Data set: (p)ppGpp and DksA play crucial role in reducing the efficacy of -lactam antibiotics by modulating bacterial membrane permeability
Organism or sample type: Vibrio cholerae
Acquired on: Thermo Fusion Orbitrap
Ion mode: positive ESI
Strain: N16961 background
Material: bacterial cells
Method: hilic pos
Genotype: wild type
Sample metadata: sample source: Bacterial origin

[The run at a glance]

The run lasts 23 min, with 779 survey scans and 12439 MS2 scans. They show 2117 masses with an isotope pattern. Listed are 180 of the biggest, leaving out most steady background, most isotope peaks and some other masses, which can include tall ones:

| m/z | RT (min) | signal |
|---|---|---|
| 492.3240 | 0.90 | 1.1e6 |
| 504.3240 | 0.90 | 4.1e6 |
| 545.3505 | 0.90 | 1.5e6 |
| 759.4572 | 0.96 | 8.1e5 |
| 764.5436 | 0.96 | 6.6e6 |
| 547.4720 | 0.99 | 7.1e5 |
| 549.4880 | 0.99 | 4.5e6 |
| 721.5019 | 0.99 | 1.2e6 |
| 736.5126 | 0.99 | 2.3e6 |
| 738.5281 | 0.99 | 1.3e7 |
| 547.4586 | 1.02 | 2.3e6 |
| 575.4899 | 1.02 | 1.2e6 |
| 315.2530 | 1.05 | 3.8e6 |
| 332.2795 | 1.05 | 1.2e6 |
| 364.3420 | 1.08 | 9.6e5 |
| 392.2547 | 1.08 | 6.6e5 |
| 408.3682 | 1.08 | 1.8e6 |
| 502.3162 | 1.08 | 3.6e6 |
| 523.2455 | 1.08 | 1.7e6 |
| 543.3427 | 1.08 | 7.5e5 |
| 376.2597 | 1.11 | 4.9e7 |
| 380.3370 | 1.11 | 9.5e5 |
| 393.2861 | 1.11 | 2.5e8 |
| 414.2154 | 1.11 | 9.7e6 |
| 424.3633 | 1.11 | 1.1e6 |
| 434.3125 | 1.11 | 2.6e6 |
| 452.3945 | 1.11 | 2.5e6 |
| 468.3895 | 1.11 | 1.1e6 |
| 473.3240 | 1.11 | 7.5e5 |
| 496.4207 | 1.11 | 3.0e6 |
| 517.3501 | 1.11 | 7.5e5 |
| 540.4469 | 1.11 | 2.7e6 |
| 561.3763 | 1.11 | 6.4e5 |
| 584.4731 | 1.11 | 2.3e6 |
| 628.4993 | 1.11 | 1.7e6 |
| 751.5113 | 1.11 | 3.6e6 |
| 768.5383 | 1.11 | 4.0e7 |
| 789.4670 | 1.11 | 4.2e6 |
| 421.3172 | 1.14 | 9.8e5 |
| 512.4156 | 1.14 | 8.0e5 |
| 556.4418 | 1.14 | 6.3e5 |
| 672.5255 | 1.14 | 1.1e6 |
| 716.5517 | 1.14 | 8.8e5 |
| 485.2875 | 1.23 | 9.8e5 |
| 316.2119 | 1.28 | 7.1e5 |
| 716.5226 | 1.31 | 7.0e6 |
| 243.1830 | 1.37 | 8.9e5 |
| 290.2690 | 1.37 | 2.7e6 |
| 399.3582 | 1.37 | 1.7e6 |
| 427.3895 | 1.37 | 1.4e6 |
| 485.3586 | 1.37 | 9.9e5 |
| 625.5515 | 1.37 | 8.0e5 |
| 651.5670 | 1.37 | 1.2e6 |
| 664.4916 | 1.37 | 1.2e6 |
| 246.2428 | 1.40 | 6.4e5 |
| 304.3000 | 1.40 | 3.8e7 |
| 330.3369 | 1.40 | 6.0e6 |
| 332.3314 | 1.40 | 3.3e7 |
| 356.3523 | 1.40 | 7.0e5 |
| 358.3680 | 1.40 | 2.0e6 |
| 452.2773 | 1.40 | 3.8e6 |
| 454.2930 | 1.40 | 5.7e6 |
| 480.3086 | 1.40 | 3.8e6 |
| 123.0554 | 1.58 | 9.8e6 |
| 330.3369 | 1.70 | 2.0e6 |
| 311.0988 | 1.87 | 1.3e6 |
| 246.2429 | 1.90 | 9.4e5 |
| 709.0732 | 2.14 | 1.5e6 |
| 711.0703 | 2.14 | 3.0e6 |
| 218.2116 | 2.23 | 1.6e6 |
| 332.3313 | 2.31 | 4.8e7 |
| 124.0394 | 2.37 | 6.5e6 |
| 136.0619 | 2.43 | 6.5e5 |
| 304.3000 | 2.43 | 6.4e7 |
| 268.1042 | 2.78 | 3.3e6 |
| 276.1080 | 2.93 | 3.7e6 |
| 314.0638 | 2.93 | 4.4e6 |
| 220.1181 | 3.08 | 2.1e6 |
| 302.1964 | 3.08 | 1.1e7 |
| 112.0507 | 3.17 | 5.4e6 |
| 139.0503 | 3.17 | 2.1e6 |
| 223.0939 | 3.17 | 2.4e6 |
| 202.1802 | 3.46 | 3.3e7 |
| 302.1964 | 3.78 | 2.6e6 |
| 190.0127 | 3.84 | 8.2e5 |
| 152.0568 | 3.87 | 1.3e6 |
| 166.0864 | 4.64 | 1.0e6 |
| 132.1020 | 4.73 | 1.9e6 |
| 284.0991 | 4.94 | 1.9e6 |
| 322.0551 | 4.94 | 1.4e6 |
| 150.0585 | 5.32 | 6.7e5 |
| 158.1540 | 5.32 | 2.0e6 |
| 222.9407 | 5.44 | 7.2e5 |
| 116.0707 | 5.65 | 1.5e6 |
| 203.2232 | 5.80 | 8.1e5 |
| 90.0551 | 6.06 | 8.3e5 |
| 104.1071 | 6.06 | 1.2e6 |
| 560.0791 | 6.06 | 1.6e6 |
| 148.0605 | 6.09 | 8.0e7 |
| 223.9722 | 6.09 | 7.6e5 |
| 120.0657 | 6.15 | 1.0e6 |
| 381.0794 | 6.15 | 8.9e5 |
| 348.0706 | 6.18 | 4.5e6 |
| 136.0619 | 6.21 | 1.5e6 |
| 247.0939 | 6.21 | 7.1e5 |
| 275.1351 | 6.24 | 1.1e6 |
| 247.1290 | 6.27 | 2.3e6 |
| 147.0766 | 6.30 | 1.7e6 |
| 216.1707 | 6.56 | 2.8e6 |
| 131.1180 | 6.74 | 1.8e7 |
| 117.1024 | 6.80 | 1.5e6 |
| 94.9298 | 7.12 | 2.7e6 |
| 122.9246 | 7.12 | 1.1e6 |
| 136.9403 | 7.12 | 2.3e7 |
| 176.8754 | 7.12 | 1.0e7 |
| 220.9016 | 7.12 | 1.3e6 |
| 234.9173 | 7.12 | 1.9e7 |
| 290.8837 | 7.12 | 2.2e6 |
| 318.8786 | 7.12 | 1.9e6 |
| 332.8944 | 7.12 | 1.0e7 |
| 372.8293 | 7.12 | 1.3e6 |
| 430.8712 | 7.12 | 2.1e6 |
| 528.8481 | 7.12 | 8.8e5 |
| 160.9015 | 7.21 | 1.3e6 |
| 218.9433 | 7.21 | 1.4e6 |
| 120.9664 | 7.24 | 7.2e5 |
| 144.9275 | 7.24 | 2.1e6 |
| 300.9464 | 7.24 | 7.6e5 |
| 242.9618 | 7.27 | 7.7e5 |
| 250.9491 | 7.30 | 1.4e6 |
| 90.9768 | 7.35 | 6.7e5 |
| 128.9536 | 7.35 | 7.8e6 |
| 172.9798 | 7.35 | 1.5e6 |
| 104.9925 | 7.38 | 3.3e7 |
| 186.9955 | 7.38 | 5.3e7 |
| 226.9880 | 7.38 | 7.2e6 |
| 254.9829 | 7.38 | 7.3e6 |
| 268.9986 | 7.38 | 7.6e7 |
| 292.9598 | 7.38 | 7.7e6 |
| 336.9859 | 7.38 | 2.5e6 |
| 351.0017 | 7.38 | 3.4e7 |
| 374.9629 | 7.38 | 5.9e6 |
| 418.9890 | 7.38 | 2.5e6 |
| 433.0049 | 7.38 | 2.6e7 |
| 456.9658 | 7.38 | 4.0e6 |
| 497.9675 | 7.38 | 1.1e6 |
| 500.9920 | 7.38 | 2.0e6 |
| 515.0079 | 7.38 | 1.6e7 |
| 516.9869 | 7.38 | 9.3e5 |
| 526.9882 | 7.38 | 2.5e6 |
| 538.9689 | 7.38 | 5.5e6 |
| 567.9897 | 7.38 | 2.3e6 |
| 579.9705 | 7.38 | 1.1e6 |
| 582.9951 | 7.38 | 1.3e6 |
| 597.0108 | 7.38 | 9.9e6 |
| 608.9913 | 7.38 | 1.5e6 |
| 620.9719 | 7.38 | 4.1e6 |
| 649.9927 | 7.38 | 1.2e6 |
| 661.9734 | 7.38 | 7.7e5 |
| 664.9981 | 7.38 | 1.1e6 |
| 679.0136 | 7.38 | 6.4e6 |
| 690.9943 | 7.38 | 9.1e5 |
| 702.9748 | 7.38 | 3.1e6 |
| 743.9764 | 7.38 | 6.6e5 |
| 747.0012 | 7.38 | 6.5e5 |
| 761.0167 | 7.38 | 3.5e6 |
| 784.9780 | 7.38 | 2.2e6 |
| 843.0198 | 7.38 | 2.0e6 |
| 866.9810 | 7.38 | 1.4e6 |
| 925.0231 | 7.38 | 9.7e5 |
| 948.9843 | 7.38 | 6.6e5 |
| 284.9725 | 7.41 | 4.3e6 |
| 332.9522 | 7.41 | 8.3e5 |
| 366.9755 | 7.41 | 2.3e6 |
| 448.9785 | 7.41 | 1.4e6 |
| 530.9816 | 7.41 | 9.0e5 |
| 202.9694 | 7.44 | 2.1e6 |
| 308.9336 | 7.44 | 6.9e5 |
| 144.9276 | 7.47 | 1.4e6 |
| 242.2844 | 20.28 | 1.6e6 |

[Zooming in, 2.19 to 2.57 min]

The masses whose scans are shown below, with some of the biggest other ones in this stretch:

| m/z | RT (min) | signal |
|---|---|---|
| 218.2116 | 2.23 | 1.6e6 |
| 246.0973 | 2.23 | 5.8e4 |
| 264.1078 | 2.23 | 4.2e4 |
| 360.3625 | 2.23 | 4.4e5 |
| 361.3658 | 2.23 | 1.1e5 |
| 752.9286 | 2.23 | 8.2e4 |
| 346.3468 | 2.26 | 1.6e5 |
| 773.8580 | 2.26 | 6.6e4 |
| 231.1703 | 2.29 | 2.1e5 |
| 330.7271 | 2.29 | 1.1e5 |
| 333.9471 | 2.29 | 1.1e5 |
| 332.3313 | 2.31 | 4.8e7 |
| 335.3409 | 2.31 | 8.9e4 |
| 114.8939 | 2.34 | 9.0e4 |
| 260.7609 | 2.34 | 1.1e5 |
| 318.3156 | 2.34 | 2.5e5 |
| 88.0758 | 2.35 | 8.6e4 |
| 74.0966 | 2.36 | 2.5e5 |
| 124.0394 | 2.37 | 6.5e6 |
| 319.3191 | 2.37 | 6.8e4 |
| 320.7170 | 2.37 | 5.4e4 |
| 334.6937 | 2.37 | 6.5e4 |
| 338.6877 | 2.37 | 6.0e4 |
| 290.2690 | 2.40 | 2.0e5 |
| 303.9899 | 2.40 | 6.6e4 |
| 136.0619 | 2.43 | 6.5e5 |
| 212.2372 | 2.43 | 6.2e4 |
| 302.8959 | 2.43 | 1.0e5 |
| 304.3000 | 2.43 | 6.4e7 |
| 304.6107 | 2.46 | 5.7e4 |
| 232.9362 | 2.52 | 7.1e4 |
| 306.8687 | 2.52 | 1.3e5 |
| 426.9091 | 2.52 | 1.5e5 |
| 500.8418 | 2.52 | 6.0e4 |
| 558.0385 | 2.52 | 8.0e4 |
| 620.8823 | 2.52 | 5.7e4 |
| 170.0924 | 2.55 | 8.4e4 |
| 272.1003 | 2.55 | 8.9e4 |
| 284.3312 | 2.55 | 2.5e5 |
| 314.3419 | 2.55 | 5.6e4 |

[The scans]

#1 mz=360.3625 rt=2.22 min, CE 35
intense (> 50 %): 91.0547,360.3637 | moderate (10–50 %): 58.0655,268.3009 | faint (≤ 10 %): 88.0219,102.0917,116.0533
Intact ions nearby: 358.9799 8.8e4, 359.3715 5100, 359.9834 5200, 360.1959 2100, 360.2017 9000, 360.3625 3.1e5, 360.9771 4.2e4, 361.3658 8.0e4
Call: [M]+ of C25H46N; probably Cetalkonium, CCCCCCCCCCCCCCCC[N+](C)(C)Cc1ccccc1 or a near isomer. Class: Benzene and substituted derivatives.
Peak assignments:
360.3637: C25H46N+ (precursor)
268.3009: C18H38N+ (C7H8 lost)
91.0547: C7H7+
58.0655: C3H8N+

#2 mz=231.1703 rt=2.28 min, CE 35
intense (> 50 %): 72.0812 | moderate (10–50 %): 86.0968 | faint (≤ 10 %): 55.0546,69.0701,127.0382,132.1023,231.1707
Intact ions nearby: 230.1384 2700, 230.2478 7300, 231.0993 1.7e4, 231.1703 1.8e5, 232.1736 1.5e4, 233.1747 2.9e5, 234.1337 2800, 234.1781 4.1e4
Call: Likely formula C11H22N2O3 ([M+H]+, ion C11H23N2O3+). Class: Carboxylic acids and derivatives.
Peak assignments:
231.1707: C11H23N2O3+ (precursor)
86.0968: C5H12N+
72.0812: C4H10N+
69.0701: C5H9+
55.0546: C4H7+
Ranked candidates for C11H22N2O3 [M+H]+:
15% Valylleucine, CC(C)CC(NC(=O)C(N)C(C)C)C(=O)O
9% ValylIsoleucine, CCC(C)C(NC(=O)C(N)C(C)C)C(=O)O
76% not listed

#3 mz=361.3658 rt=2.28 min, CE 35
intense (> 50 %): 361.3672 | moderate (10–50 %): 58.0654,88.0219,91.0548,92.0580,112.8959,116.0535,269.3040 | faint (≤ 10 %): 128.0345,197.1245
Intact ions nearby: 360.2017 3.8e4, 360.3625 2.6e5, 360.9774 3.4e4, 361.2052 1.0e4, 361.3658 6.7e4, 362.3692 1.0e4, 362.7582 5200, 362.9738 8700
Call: The ion is C25H46N+. The selected precursor is its M+1 isotope peak.

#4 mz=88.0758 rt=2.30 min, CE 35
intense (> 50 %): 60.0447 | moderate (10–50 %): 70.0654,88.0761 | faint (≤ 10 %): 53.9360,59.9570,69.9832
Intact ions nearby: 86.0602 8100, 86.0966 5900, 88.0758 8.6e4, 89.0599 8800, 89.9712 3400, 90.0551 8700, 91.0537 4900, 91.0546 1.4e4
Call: The ion is C4H10NO+. May be an in-source fragment.
Peak assignments:
88.0761: C4H10NO+ (precursor)
70.0654: C4H8N+ (H2O lost)
60.0447: C2H6NO+ (C2H4 lost)

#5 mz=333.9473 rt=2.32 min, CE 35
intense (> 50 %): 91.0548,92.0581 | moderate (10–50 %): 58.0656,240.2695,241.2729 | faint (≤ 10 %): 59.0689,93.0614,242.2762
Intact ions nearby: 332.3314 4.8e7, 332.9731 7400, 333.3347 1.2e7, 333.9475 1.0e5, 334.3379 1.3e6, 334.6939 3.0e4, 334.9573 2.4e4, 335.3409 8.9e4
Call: By mass alone: 91.0548 C7H7+, 58.0656 C3H8N+. The spectrum may be mixed.

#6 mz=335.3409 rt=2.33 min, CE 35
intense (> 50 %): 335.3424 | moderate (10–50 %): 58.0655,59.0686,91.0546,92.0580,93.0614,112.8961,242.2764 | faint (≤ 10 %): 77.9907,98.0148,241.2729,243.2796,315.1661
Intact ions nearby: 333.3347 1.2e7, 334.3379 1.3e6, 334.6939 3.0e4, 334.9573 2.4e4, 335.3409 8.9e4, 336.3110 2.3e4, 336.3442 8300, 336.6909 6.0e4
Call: Tentative composition C22H43N2+. Another ion of the same compound would help confirm this.

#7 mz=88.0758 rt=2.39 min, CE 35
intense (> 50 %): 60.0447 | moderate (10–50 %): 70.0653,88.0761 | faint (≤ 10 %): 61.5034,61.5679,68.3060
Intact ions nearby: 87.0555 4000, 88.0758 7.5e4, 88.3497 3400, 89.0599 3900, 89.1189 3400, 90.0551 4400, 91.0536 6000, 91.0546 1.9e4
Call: The ion is C4H10NO+. May be an in-source fragment.
Peak assignments:
88.0761: C4H10NO+ (precursor)
70.0653: C4H8N+ (H2O lost)
60.0447: C2H6NO+ (C2H4 lost)

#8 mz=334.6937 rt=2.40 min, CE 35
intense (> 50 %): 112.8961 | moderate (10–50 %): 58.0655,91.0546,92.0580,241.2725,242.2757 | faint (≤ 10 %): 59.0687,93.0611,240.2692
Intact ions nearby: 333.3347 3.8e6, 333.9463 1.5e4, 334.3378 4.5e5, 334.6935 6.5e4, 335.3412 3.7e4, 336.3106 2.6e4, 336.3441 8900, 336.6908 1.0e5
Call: Likely inorganic or metal-containing ion. This scan alone may not settle the call. The spectrum may be mixed.

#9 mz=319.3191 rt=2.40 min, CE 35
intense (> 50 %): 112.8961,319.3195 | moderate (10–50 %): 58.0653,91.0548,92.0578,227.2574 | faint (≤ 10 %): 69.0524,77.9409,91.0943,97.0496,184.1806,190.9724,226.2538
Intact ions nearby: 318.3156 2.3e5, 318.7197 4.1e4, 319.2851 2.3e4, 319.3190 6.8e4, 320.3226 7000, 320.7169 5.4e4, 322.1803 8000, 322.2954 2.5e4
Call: The ion is C22H40N+. The selected precursor is its M+1 isotope peak.

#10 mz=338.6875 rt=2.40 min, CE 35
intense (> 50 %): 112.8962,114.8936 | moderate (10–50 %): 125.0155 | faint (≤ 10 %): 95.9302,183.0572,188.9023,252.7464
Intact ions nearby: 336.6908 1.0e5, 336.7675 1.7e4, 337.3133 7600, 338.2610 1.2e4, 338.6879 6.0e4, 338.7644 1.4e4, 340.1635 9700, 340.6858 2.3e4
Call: Likely inorganic or metal-containing ion. This scan alone may not settle the call.

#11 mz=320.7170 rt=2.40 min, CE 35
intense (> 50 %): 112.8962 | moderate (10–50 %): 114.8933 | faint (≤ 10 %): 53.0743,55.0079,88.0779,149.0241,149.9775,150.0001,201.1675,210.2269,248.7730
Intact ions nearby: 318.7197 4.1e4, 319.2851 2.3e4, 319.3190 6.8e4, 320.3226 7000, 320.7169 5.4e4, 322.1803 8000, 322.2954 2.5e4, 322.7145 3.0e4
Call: Likely inorganic or metal-containing ion. This scan alone may not settle the call.

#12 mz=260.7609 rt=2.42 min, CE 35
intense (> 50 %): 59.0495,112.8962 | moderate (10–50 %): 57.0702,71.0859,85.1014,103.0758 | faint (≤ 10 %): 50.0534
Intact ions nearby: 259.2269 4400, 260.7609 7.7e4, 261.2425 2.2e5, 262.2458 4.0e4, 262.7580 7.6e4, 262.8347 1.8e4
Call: By mass alone: 59.0495 C3H7O+, 57.0702 C4H9+. The spectrum may be mixed.

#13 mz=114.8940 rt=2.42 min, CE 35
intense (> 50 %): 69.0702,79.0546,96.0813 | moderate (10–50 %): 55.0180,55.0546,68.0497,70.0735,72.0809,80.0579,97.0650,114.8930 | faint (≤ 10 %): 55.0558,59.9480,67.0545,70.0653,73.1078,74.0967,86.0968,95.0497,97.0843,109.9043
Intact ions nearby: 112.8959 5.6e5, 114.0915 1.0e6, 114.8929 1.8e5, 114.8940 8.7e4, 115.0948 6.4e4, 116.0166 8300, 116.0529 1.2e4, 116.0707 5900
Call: Unassigned.

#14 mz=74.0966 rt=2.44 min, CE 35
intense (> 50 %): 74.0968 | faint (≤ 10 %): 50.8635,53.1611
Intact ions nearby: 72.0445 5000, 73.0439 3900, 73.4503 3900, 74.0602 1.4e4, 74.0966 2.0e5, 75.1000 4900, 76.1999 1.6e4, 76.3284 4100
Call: The ion is C4H12N+. May be an in-source fragment.

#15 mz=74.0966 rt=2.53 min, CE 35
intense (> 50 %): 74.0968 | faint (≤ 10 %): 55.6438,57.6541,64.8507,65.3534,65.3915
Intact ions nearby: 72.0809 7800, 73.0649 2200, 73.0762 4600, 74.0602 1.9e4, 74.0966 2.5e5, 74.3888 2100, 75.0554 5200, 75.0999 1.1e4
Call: Tentative composition C4H12N+. May be an in-source fragment.

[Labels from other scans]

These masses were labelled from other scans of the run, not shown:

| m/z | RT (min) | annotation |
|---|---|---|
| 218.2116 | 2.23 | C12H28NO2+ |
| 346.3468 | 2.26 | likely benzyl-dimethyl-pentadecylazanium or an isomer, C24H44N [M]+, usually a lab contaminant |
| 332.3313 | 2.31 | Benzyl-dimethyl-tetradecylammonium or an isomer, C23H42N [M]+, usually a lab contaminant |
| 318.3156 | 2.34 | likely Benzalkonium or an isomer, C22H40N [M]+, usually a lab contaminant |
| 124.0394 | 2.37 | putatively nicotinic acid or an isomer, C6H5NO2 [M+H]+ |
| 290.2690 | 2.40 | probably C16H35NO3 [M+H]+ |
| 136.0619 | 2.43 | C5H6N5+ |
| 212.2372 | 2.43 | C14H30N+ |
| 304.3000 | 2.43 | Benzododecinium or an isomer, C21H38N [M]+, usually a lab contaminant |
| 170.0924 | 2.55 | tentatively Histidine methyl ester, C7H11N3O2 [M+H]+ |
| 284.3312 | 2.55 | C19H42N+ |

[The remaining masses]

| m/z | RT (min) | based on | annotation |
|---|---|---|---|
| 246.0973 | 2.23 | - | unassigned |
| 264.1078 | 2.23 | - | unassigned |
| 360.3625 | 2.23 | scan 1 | likely Cetalkonium or an isomer, C25H46N [M]+, usually a lab contaminant |
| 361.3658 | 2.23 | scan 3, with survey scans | probably an isotope peak of 360.3625 |
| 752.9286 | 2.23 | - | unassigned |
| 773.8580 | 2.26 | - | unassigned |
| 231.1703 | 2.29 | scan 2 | probably C11H22N2O3 [M+H]+ |
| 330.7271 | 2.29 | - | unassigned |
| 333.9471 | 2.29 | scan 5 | unassigned |
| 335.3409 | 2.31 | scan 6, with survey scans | probably an isotope peak of 332.3313, and not the ion that its scan alone suggests |
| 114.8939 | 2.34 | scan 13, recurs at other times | unassigned (perhaps background, or a peak's tail) |
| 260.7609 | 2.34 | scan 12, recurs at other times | unassigned (perhaps background, or a peak's tail) |
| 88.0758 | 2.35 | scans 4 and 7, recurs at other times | C4H10NO+ (perhaps background, or a peak's tail) |
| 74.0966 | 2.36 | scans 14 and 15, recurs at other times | probably C4H12N+ (perhaps background, or a peak's tail) |
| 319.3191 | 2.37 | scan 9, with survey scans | probably an isotope peak of 318.3156 |
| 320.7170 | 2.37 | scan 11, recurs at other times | probably an inorganic or metal-containing ion (perhaps background, or a peak's tail) |
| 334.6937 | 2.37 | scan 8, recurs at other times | probably an inorganic or metal-containing ion (perhaps background, or a peak's tail) |
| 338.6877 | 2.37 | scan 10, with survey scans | probably an isotope peak of 336.6908 |
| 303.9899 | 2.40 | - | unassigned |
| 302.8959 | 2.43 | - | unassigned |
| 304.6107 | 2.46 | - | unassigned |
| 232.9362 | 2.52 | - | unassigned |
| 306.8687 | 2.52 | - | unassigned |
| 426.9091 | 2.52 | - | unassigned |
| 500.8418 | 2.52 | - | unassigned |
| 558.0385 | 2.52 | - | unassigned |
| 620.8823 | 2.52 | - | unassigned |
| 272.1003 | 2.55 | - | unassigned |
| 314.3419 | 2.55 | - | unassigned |